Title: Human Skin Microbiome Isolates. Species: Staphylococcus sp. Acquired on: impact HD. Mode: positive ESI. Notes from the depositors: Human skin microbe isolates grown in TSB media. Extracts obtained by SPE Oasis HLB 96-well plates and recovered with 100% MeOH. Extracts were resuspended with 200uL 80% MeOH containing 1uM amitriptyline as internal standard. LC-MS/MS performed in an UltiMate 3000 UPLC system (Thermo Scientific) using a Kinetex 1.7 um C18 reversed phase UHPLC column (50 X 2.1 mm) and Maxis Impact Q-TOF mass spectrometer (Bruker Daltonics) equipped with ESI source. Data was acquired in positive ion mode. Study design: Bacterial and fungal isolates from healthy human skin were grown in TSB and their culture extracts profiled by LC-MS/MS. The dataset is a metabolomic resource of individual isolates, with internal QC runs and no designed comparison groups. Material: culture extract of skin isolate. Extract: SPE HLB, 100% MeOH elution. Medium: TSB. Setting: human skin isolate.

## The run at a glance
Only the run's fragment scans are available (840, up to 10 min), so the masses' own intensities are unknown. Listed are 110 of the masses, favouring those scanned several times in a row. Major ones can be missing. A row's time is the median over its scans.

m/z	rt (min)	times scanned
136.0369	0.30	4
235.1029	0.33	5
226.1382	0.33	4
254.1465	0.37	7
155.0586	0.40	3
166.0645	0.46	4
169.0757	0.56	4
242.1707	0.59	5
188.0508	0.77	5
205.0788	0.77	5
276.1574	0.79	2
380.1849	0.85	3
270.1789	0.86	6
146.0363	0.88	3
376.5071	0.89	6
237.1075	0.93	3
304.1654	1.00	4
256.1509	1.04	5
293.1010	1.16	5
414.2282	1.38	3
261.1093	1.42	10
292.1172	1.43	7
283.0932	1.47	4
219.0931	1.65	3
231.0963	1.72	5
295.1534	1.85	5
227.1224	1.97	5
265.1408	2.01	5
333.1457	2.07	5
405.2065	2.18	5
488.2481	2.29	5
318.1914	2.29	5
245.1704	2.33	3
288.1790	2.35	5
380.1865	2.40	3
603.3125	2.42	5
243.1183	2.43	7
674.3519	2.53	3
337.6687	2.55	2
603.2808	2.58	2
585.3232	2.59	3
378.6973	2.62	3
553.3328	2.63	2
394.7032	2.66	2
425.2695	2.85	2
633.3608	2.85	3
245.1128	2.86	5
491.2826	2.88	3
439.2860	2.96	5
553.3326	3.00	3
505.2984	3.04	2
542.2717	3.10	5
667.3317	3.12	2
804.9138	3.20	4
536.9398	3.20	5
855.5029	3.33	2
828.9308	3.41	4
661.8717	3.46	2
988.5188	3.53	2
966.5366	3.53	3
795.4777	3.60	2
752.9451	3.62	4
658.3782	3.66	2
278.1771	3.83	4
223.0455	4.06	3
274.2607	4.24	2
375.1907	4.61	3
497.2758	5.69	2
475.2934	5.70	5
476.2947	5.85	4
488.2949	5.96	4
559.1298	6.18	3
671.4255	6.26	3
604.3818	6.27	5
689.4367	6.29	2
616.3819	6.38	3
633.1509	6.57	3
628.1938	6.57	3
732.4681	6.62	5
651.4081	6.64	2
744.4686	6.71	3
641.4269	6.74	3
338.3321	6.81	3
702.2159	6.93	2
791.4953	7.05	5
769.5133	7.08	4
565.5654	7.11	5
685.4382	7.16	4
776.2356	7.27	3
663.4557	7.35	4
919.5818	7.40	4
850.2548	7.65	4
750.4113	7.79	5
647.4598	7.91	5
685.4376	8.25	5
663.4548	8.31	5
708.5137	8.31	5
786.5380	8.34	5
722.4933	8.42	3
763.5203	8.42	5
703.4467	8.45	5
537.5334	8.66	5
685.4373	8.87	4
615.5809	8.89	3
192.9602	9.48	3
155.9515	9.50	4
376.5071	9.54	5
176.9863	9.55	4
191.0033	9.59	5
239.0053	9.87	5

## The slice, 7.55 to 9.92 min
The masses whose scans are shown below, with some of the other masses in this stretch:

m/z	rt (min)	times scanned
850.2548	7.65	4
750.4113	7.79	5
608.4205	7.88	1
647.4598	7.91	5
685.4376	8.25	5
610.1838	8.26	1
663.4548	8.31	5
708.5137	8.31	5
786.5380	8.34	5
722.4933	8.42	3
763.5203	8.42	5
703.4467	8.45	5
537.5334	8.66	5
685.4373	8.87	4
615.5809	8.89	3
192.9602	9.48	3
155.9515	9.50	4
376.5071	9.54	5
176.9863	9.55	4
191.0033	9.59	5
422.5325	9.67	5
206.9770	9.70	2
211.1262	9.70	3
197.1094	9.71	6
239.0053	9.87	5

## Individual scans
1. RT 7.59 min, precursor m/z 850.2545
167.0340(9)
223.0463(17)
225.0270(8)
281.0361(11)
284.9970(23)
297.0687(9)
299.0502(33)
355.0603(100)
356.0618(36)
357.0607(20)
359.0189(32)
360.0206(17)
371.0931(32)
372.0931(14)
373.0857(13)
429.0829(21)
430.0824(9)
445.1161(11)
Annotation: Tentative composition C42H44NO18+. Another ion of the same compound would help confirm this.
Assigned peaks: 445.1161 C25H19NO7+•; 430.0824 C13H20NO15+; 429.0829 C21H17O10+; 372.0931 C15H18NO10+; 360.0206 C12H10NO12+; 357.0607 C18H13O8+; 284.9970 C6H7NO12+•; 167.0340 C8H7O4+

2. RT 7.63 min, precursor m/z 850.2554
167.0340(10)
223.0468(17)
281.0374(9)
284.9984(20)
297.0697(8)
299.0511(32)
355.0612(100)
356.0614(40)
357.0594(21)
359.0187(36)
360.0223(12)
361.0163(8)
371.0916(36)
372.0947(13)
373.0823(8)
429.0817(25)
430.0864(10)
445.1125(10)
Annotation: Tentative composition C42H44NO18+. Another ion of the same compound would help confirm this.
Assigned peaks: 445.1125 C22H21O10+; 429.0817 C21H17O10+; 371.0916 C23H15O5+; 357.0594 C18H13O8+; 356.0614 C14H14NO10+; 223.0468 C10H9NO5+•; 167.0340 C8H7O4+

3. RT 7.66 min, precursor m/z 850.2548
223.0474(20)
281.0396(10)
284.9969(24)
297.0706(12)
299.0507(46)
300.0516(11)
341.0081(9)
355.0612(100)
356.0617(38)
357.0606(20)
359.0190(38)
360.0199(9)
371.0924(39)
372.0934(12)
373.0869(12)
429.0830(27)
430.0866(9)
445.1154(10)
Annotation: Tentative composition C42H44NO18+. Another ion of the same compound would help confirm this.
Assigned peaks: 429.0830 C21H17O10+; 371.0924 C23H15O5+; 357.0606 C18H13O8+; 284.9969 C6H7NO12+•; 223.0474 C10H9NO5+•

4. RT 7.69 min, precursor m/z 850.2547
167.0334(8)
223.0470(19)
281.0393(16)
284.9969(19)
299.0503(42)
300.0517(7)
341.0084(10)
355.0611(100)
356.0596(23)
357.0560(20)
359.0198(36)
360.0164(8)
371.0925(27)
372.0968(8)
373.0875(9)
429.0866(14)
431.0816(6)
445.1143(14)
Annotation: Tentative composition C42H44NO18+. Another ion of the same compound would help confirm this.
Assigned peaks: 445.1143 C22H21O10+; 431.0816 C17H19O13+; 429.0866 C14H21O15+; 371.0925 C23H15O5+; 356.0596 C11H16O13+•; 284.9969 C6H7NO12+•; 223.0470 C10H9NO5+•; 167.0334 C8H7O4+

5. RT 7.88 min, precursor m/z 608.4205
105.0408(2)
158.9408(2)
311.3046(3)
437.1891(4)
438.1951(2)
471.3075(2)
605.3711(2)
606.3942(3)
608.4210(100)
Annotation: Tentative composition C31H64NO6P2+. This scan alone may not settle the call.

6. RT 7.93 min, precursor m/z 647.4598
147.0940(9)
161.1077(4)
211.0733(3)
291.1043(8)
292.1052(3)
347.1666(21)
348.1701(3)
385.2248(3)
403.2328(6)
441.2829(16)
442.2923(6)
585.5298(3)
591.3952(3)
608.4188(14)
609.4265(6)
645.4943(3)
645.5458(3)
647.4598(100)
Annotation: Neutral losses: C4H8 to 591.3952. Small ions: 161.1077 C10H13N2+.

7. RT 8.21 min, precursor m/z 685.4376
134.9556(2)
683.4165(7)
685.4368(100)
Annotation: Composition C42H63NaO4P+; not identified further. Another ion of the same compound would help confirm this.

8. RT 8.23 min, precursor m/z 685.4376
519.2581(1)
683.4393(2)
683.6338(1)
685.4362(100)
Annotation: Composition C42H63NaO4P+; not identified further. Another ion of the same compound would help confirm this.

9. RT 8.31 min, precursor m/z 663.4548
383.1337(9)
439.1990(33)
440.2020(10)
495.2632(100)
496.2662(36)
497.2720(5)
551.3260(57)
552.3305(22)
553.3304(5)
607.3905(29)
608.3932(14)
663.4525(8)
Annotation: Composition C42H64O4P+; not identified further. This scan alone may not settle the call.

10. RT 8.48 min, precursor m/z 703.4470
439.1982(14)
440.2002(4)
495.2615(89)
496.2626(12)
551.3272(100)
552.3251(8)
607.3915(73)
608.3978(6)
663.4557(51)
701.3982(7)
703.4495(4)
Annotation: Tentative composition C42H65NaO5P+.
Assigned peaks: 703.4495 precursor; 663.4557 C42H64O4P+ (loss of HNaO); 607.3915 C38H56O4P+ (loss of C4H9NaO)

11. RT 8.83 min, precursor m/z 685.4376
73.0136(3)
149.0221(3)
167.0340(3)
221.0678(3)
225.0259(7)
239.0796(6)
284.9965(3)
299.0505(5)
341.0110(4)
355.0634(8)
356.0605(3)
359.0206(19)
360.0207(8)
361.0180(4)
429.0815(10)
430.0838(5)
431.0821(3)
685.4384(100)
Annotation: Tentative composition C42H63NaO4P+. Another ion of the same compound would help confirm this.

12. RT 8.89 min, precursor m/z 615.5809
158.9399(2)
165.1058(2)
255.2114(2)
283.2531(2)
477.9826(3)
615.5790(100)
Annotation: Tentative composition C38H76N2NaO2+. This scan alone may not settle the call.

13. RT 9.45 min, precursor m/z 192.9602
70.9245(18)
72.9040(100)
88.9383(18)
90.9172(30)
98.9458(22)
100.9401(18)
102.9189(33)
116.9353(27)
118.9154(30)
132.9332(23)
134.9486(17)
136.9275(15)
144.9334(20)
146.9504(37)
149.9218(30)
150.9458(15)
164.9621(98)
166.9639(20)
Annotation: Reads as inorganic or metal-containing ion.

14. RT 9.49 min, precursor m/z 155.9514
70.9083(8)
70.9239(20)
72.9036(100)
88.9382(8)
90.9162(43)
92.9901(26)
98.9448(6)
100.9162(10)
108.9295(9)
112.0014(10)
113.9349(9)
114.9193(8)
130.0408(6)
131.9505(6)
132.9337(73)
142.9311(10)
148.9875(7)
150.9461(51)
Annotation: Reads as inorganic or metal-containing ion.

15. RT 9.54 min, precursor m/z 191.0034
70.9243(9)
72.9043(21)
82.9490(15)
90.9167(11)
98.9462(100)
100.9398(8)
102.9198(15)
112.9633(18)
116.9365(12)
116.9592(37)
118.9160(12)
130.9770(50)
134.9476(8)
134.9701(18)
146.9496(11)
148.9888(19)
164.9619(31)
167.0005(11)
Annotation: Reads as inorganic or metal-containing ion.

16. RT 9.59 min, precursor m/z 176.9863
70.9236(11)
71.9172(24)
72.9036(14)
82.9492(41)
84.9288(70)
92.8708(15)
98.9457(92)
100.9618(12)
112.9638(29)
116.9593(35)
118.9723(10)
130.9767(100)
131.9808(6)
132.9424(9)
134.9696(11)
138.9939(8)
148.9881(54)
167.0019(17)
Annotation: Reads as inorganic or metal-containing ion.

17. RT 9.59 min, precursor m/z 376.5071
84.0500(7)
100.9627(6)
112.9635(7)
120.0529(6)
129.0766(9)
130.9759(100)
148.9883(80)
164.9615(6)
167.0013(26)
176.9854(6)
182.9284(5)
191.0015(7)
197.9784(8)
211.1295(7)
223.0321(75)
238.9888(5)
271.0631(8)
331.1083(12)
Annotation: Reads as inorganic or metal-containing ion. This scan alone may not settle the call.

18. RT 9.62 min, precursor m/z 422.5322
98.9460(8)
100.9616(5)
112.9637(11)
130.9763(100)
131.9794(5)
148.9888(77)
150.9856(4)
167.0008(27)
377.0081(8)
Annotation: Reads as inorganic or metal-containing ion.

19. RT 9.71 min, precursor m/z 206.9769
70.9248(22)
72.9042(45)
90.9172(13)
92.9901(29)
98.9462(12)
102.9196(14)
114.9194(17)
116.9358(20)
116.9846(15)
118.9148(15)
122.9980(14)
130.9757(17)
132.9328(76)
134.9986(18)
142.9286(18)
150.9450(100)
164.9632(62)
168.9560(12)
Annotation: Reads as inorganic or metal-containing ion.

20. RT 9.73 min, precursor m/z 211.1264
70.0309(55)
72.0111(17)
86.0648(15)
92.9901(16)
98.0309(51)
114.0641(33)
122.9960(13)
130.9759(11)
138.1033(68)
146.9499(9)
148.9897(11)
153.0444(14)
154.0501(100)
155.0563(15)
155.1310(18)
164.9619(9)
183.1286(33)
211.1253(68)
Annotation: Not annotated.

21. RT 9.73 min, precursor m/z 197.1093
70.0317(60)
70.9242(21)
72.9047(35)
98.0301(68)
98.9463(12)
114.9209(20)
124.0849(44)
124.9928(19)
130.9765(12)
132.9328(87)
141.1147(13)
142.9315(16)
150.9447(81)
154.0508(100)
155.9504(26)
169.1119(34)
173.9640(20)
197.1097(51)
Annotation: Reads as inorganic or metal-containing ion. This scan alone may not settle the call.

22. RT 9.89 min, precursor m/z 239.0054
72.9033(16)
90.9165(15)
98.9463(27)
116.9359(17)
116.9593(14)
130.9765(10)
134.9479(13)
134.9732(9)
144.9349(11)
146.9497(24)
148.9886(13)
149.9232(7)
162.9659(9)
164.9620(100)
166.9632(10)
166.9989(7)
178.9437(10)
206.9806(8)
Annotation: Reads as inorganic or metal-containing ion.

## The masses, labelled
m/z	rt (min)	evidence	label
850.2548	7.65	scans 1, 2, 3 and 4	tentatively C42H44NO18+
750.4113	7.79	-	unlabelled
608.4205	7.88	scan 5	tentatively C31H64NO6P2+
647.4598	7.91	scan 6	unlabelled
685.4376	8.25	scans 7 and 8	probably C42H63NaO4P+
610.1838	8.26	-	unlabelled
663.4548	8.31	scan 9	probably C42H64O4P+
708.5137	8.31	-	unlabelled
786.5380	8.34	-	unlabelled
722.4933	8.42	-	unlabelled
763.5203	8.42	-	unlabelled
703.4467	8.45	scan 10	tentatively C42H65NaO5P+
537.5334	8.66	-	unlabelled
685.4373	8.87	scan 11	tentatively C42H63NaO4P+
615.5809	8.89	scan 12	tentatively C38H76N2NaO2+
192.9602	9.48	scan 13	probably an inorganic or metal-containing ion
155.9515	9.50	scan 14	probably an inorganic or metal-containing ion
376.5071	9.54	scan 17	probably an inorganic or metal-containing ion
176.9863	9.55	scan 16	probably an inorganic or metal-containing ion
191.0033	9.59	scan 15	probably an inorganic or metal-containing ion
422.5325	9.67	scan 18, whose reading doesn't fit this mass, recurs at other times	unlabelled (perhaps background, or a peak's tail)
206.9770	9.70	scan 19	probably an inorganic or metal-containing ion
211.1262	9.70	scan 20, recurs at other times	unlabelled (perhaps background, or a peak's tail)
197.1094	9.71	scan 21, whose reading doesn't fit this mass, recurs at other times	unlabelled (perhaps background, or a peak's tail)
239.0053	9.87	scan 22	probably an inorganic or metal-containing ion